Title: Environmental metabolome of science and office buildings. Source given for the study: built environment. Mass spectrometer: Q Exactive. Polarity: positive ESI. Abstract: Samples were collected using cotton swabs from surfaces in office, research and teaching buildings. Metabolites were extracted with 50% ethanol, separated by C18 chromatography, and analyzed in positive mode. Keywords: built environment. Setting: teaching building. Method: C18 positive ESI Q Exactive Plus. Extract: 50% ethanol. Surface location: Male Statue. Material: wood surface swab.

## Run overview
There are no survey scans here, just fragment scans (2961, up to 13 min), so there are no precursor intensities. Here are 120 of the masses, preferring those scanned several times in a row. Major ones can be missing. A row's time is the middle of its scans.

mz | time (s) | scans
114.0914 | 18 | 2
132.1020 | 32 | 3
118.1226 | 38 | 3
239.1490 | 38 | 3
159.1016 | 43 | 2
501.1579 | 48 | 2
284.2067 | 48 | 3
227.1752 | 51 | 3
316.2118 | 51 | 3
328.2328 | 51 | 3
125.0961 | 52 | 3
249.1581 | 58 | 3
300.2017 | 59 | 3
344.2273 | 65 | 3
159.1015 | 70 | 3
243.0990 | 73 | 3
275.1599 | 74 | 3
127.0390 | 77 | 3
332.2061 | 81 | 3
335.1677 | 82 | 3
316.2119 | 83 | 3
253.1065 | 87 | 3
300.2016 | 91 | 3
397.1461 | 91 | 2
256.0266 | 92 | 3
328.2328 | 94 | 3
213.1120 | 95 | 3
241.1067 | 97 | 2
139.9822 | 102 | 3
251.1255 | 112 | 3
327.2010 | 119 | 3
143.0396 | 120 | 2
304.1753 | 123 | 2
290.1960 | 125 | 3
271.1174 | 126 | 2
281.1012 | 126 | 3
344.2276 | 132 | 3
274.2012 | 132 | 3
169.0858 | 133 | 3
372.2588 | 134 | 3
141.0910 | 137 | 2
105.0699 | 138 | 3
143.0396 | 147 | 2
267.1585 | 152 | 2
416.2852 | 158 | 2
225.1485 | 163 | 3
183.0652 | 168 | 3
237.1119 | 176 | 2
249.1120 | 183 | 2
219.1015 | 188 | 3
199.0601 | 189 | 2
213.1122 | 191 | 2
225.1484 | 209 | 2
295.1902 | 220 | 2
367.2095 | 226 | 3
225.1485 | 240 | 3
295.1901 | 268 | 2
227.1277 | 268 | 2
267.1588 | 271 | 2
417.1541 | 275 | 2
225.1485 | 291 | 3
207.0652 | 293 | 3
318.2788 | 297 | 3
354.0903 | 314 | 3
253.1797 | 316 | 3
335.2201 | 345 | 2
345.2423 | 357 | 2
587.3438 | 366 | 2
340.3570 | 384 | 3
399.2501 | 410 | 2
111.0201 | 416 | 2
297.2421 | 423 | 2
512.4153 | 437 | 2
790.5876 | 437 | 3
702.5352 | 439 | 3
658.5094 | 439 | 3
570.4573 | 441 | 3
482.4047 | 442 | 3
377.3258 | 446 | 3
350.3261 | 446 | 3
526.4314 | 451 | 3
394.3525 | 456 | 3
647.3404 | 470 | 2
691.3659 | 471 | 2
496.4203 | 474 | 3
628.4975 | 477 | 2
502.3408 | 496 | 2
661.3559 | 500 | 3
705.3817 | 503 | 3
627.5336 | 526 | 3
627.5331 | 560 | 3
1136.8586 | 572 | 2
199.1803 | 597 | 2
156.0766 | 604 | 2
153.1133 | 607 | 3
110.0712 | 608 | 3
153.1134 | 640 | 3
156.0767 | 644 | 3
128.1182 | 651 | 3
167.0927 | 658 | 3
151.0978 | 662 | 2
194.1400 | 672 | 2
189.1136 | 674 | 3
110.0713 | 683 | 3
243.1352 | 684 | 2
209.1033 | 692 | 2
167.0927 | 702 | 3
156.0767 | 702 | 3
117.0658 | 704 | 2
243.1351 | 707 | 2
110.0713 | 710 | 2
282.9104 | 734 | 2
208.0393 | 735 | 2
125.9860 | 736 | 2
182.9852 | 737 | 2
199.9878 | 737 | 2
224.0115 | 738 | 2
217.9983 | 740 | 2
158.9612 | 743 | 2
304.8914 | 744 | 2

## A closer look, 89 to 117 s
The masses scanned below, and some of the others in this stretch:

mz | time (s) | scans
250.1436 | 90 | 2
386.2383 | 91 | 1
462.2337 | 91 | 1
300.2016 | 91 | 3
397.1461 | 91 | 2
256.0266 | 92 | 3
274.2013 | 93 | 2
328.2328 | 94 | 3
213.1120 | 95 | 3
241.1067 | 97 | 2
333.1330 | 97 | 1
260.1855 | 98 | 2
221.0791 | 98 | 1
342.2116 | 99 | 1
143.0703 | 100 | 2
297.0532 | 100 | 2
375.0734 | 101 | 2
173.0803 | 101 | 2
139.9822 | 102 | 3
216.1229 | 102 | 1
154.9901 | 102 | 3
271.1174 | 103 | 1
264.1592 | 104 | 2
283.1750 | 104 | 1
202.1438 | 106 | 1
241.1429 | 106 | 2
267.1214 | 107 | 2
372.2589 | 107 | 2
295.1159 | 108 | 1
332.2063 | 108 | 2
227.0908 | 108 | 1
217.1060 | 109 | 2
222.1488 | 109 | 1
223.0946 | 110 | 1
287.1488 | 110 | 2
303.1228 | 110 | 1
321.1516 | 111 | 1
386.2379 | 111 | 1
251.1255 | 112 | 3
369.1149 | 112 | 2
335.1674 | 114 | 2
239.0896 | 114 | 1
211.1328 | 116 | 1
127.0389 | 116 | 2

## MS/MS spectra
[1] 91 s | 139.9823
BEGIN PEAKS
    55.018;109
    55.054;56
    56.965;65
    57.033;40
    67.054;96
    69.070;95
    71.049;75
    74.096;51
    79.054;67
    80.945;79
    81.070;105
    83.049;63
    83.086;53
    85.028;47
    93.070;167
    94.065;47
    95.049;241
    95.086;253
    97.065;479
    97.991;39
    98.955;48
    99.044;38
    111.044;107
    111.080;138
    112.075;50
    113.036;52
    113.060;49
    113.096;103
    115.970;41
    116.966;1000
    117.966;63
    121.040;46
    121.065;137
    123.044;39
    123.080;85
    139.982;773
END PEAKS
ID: No formula scored well. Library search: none.

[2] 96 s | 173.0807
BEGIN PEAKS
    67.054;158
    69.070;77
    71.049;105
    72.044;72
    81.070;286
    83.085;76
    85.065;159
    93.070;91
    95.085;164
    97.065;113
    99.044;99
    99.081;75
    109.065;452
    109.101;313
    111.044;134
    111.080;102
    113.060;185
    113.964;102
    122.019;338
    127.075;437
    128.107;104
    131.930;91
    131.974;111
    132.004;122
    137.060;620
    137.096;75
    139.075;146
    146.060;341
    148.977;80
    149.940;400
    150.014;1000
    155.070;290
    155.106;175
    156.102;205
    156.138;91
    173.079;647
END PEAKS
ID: Mass differences fit H2O to 155.070, 2 H2O to 137.060, CH2O2 to 127.075, CH2O2 + H2O to 109.065. Low-mass fragments fit 155.070 C8H11O3+, 127.075 C7H11O2+, 113.060 C6H9O2+, 111.080 C7H11O+, 111.044 C6H7O2+, 109.065 C7H9O+, 99.081 C6H11O+, 99.044 C5H7O2+, 97.065 C6H9O+, 95.085 C7H11+, 93.070 C7H9+, 85.065 C5H9O+, 83.085 C6H11+, 81.070 C6H9+, 71.049 C4H7O+, 69.070 C5H9+, 67.054 C5H7+. No formula scored well. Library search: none.

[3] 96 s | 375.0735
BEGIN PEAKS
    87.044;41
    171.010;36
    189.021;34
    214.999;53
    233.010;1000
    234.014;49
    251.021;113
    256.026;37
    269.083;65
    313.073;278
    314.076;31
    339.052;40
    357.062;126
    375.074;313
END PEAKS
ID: Mass differences fit H2O to 357.062. Tentative formulas, best first: C17H16N2O6P+ 0.13. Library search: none.

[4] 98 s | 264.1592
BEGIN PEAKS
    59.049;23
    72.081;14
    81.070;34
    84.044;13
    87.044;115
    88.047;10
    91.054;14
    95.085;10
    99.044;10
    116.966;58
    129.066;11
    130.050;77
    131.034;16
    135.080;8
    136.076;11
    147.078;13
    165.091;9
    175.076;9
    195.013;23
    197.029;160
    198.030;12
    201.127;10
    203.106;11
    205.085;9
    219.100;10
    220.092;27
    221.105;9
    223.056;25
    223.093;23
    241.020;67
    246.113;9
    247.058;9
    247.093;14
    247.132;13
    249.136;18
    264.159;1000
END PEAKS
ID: The ion is C15H22NO3+.

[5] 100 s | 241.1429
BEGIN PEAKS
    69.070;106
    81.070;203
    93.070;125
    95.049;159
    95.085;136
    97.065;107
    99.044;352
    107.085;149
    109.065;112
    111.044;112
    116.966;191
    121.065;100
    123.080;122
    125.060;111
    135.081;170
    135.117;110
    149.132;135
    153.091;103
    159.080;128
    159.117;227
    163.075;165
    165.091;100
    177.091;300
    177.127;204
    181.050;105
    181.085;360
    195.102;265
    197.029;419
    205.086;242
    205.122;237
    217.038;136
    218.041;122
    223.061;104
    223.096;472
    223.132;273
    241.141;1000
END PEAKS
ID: Mass differences fit H2O to 223.132, 2 H2O to 205.122, C2H6O to 195.102, CH2O2 + H2O to 177.127. Low-mass fragments fit 149.132 C11H17+, 135.117 C10H15+, 135.081 C9H11O+, 125.060 C7H9O2+, 123.080 C8H11O+, 121.065 C8H9O+, 111.044 C6H7O2+, 109.065 C7H9O+, 107.085 C8H11+, 99.044 C5H7O2+, 97.065 C6H9O+, 95.085 C7H11+, 95.049 C6H7O+, 93.070 C7H9+, 81.070 C6H9+, 69.070 C5H9+. No formula scored well. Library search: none.

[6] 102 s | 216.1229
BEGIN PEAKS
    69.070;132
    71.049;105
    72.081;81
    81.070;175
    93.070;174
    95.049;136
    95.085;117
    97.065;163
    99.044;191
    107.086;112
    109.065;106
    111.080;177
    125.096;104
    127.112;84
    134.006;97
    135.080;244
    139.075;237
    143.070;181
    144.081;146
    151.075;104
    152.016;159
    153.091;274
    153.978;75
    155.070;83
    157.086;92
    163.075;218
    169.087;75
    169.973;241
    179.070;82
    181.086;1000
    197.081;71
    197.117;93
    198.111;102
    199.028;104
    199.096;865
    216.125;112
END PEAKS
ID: The ion is C10H18NO4+. Confidence 1.00.
Peak assignments:
  69.070: C5H9+
  71.049: C4H7O+
  81.070: C6H9+
  93.070: C7H9+
  95.049: C6H7O+
  95.085: C7H11+
  97.065: C6H9O+
  99.044: C5H7O2+
  107.086: C8H11+
  109.065: C7H9O+
  111.080: C7H11O+
  125.096: C8H13O+
  127.112: C8H15O+
  135.080: C9H11O+
  139.075: C8H11O2+
  143.070: C7H11O3+
  151.075: C9H11O2+
  153.091: C9H13O2+
  155.070: C8H11O3+
  157.086: C8H13O3+
  163.075: C10H11O2+
  169.087: C9H13O3+
  181.086: C10H13O3+
  199.096: C10H15O4+
  216.125: C10H18NO4+ (precursor)

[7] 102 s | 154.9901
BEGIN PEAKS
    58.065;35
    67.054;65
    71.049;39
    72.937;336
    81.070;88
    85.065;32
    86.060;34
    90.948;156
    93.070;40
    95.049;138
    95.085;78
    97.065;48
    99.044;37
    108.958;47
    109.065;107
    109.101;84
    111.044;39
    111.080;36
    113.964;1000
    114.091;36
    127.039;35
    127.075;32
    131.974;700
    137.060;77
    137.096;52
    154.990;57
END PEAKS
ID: Likely inorganic or metal-containing ion. Confidence 0.80.

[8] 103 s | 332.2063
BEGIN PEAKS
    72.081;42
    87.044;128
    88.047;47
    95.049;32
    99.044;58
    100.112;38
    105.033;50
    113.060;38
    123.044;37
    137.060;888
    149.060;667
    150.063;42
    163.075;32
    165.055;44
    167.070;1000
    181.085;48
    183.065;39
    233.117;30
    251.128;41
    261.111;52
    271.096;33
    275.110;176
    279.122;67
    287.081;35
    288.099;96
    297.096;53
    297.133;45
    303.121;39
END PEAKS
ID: Ion C16H30NO6+, likely [M+NH4]+ of C16H26O6; structure open. This scan alone may not settle the call. Confidence 0.72.
Peak assignments:
  87.044: C4H7O2+
  99.044: C5H7O2+
  105.033: C7H5O+
  137.060: C8H9O2+
  149.060: C9H9O2+
  165.055: C9H9O3+
  167.070: C9H11O3+
  181.085: C10H13O3+
  251.128: C14H19O4+

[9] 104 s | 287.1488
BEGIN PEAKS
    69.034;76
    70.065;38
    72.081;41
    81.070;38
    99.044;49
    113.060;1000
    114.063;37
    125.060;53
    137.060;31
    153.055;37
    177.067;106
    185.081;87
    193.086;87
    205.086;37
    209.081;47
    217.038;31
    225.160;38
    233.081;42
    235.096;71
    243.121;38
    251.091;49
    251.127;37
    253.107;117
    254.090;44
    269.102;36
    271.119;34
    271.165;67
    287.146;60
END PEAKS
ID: [M+H]+ of C14H22O6; best candidate, uncertain: C=C(C)C(=O)OCCOCCOCCOC(=O)C(=C)C. Confidence 0.52.
Structure candidates for C14H22O6 [M+H]+, most likely first:
  0.52 C=C(C)C(=O)OCCOCCOCCOC(=O)C(=C)C
  0.48 other
Peak assignments:
  69.034: C4H5O+
  99.044: C5H7O2+
  113.060: C6H9O2+
  125.060: C7H9O2+
  185.081: C9H13O4+
  193.086: C11H13O3+
  209.081: C11H13O4+
  235.096: C13H15O4+
  253.107: C13H17O5+
  287.146: C14H23O6+ (precursor)

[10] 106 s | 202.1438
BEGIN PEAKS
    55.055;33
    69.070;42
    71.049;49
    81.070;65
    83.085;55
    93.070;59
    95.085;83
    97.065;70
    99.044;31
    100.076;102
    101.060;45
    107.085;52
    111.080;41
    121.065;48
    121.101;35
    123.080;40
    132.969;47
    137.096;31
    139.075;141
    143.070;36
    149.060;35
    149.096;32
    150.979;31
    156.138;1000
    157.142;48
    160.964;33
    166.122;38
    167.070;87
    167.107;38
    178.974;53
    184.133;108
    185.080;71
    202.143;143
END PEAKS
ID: Ion C10H20NO3+, likely [M+H]+ of C10H19NO3; structure open. Confidence 0.81.
Peak assignments:
  69.070: C5H9+
  71.049: C4H7O+
  81.070: C6H9+
  83.085: C6H11+
  93.070: C7H9+
  95.085: C7H11+
  97.065: C6H9O+
  100.076: C5H10NO+
  101.060: C5H9O2+
  107.085: C8H11+
  111.080: C7H11O+
  121.065: C8H9O+
  139.075: C8H11O2+
  156.138: C9H18NO+
  184.133: C10H18NO2+
  202.143: C10H20NO3+ (precursor)

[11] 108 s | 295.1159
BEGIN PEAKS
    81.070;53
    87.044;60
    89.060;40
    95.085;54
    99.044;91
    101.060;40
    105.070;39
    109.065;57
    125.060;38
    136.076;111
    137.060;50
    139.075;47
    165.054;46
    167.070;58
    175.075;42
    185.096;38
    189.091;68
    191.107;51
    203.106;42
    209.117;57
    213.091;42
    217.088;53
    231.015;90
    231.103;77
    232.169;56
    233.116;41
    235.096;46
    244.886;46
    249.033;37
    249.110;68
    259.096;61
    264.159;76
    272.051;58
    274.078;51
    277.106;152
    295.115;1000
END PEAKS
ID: Tentative composition C13H20NaO6+. Another ion of the same compound would help confirm this. Confidence 0.77.
Peak assignments:
  81.070: C6H9+
  87.044: C4H7O2+
  89.060: C4H9O2+
  95.085: C7H11+
  99.044: C5H7O2+
  101.060: C5H9O2+
  105.070: C8H9+
  109.065: C7H9O+
  125.060: C7H9O2+
  137.060: C8H9O2+
  139.075: C8H11O2+
  165.054: C9H9O3+
  167.070: C9H11O3+
  175.075: C11H11O2+
  189.091: C12H13O2+
  191.107: C12H15O2+
  203.106: C13H15O2+
  209.117: C12H17O3+
  233.116: C12H18NaO3+
  235.096: C13H15O4+
  249.110: C12H18NaO4+
  295.115: C13H20NaO6+ (precursor)

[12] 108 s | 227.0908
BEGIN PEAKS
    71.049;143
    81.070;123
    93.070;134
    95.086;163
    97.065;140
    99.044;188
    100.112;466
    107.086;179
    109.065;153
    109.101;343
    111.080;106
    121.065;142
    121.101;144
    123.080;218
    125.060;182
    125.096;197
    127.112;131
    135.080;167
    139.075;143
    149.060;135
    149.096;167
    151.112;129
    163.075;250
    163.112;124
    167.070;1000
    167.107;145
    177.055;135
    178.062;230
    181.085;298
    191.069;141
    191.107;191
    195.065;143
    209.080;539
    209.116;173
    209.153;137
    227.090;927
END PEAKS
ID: Mass differences fit H2O to 209.080, CH2O2 to 181.085, C2H4O2 to 167.070, CH2O2 + H2O to 163.075. Low-mass fragments fit 167.070 C9H11O3+, 151.112 C10H15O+, 149.096 C10H13O+, 139.075 C8H11O2+, 135.080 C9H11O+, 127.112 C8H15O+, 125.096 C8H13O+, 125.060 C7H9O2+, 123.080 C8H11O+, 121.101 C9H13+, 121.065 C8H9O+, 111.080 C7H11O+, 109.101 C8H13+, 109.065 C7H9O+, 107.086 C8H11+, 99.044 C5H7O2+, 97.065 C6H9O+, 95.086 C7H11+, 93.070 C7H9+, 81.070 C6H9+, 71.049 C4H7O+. No formula scored well. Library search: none.

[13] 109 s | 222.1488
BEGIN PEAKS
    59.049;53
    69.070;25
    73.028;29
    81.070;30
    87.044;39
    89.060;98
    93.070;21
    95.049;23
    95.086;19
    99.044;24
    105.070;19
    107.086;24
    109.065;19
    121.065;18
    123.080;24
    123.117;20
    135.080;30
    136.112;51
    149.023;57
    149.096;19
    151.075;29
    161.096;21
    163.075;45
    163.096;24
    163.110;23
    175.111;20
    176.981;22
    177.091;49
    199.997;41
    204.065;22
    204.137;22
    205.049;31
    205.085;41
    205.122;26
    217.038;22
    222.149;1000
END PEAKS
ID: The ion is C13H20NO2+. Confidence 0.99.
Peak assignments:
  59.049: C3H7O+
  69.070: C5H9+
  73.028: C3H5O2+
  81.070: C6H9+
  87.044: C4H7O2+
  93.070: C7H9+
  95.049: C6H7O+
  95.086: C7H11+
  99.044: C5H7O2+
  105.070: C8H9+
  107.086: C8H11+
  109.065: C7H9O+
  121.065: C8H9O+
  123.080: C8H11O+
  123.117: C9H15+
  135.080: C9H11O+
  149.096: C10H13O+
  151.075: C9H11O2+
  161.096: C11H13O+
  163.075: C10H11O2+
  175.111: C12H15O+
  177.091: C11H13O2+
  205.122: C13H17O2+
  222.149: C13H20NO2+ (precursor)

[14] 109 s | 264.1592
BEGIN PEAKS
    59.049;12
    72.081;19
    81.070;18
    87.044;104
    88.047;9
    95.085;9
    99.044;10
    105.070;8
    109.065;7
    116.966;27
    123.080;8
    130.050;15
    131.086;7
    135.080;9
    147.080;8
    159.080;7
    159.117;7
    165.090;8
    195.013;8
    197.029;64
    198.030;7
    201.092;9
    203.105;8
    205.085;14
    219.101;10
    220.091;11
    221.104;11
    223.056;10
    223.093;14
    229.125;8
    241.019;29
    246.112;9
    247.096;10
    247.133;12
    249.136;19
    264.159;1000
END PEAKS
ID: The ion is C15H22NO3+. Confidence 0.98.
Peak assignments:
  59.049: C3H7O+
  81.070: C6H9+
  87.044: C4H7O2+
  95.085: C7H11+
  99.044: C5H7O2+
  105.070: C8H9+
  109.065: C7H9O+
  123.080: C8H11O+
  131.086: C10H11+
  135.080: C9H11O+
  147.080: C10H11O+
  159.080: C11H11O+
  159.117: C12H15+
  165.090: C10H13O2+
  201.092: C13H13O2+
  205.085: C12H13O3+
  219.101: C13H15O3+
  221.104: C12H15NO3+•
  247.133: C15H19O3+
  249.136: C14H19NO3+•
  264.159: C15H22NO3+ (precursor)

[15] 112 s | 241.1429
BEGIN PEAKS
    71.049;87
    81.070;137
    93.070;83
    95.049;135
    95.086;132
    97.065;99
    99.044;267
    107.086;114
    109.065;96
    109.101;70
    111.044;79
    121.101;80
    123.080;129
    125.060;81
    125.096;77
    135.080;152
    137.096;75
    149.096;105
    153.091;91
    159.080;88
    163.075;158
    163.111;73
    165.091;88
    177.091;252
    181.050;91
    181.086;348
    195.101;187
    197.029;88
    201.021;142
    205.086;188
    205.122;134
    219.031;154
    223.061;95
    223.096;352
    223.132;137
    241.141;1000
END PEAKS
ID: Mass differences fit H2O to 223.132, 2 H2O to 205.122, C2H6O to 195.101, C6H10O4 to 95.086. Low-mass fragments fit 165.091 C10H13O2+, 163.111 C11H15O+, 149.096 C10H13O+, 137.096 C9H13O+, 135.080 C9H11O+, 125.096 C8H13O+, 125.060 C7H9O2+, 123.080 C8H11O+, 121.101 C9H13+, 111.044 C6H7O2+, 109.101 C8H13+, 109.065 C7H9O+, 107.086 C8H11+, 99.044 C5H7O2+, 97.065 C6H9O+, 95.086 C7H11+, 95.049 C6H7O+, 93.070 C7H9+, 81.070 C6H9+, 71.049 C4H7O+. No formula scored well. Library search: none.

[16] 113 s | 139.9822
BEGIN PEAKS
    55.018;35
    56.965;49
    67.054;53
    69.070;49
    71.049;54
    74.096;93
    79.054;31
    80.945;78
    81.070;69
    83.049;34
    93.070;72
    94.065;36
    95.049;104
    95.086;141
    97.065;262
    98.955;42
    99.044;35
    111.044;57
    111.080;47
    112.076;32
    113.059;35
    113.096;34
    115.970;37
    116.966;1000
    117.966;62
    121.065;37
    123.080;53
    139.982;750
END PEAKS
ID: No formula scored well. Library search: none.

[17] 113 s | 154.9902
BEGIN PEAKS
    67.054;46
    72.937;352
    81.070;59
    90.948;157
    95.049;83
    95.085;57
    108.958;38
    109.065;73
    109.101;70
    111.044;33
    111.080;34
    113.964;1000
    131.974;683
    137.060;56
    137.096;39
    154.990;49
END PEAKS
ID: Likely inorganic or metal-containing ion. Confidence 0.80.

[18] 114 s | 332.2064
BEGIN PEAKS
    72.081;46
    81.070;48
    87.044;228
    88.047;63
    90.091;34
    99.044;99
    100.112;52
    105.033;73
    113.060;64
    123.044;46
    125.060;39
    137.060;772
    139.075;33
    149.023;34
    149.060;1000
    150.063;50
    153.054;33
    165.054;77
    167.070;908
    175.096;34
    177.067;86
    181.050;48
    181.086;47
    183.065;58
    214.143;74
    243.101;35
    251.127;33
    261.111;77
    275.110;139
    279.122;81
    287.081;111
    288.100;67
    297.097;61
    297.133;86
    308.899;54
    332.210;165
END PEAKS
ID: Ion C16H30NO6+, likely [M+NH4]+ of C16H26O6; structure open. This scan alone may not settle the call. Confidence 0.72.
Peak assignments:
  81.070: C6H9+
  87.044: C4H7O2+
  99.044: C5H7O2+
  105.033: C7H5O+
  113.060: C6H9O2+
  123.044: C7H7O2+
  137.060: C8H9O2+
  149.060: C9H9O2+
  165.054: C9H9O3+
  167.070: C9H11O3+
  181.050: C9H9O4+
  181.086: C10H13O3+
  214.143: C11H20NO3+
  332.210: C16H30NO6+ (precursor)

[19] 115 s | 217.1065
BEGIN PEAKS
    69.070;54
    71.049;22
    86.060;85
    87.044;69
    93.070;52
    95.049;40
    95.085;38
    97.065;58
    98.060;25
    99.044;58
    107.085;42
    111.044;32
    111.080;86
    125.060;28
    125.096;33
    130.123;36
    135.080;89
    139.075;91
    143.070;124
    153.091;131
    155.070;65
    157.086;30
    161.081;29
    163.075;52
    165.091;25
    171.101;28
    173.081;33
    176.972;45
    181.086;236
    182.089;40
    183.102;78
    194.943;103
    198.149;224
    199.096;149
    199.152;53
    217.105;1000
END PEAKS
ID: Mass differences fit H2O to 199.096, 2 H2O to 181.086, 3 H2O to 163.075, CH2O2 + H2O to 153.091. Low-mass fragments fit 173.081 C8H13O4+, 171.101 C9H15O3+, 161.081 C7H13O4+, 157.086 C8H13O3+, 155.070 C8H11O3+, 143.070 C7H11O3+, 139.075 C8H11O2+, 125.096 C8H13O+, 125.060 C7H9O2+, 111.080 C7H11O+, 111.044 C6H7O2+, 107.085 C8H11+, 99.044 C5H7O2+, 98.060 C5H8NO+, 97.065 C6H9O+, 95.085 C7H11+, 95.049 C6H7O+, 93.070 C7H9+, 87.044 C4H7O2+, 86.060 C4H8NO+, 71.049 C4H7O+, 69.070 C5H9+. No formula scored well. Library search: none.

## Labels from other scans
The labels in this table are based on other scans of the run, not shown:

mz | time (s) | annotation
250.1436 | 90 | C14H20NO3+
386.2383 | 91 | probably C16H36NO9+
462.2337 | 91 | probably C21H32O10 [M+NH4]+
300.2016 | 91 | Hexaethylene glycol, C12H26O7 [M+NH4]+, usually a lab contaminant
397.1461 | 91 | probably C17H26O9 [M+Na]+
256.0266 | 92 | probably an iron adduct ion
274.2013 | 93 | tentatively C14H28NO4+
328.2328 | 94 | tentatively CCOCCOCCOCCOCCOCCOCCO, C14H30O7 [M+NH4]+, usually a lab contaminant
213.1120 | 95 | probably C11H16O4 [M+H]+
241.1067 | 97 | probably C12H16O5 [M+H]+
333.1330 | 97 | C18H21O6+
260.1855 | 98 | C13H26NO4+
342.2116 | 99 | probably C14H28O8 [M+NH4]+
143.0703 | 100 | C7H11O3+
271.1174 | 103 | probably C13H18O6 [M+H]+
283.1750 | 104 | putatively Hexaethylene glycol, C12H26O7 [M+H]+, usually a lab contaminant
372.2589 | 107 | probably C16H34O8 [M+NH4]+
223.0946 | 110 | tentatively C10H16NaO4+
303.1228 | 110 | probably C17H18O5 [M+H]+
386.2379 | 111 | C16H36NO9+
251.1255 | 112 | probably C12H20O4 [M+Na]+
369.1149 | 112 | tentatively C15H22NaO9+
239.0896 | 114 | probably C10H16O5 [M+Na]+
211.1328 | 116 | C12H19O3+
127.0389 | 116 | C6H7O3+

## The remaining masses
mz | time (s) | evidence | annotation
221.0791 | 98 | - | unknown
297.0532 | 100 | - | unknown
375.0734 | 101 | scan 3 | unknown
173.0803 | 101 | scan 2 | unknown
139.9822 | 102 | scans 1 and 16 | unknown
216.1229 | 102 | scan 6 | C10H18NO4+
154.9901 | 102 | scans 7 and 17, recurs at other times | probably an inorganic or metal-containing ion (perhaps background, or a peak's tail)
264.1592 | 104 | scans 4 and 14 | probably C15H22NO3+
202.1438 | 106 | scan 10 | probably C10H19NO3 [M+H]+
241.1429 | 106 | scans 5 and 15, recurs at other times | unknown (perhaps background, or a peak's tail)
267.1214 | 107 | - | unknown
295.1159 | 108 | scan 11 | tentatively C13H20NaO6+
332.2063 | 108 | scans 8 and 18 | probably C16H26O6 [M+NH4]+
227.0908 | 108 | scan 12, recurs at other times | unknown (perhaps background, or a peak's tail)
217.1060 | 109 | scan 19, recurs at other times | unknown (perhaps background, or a peak's tail)
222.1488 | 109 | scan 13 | C13H20NO2+
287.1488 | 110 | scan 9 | tentatively C=C(C)C(=O)OCCOCCOCCOC(=O)C(=C)C, C14H22O6 [M+H]+, usually a lab contaminant
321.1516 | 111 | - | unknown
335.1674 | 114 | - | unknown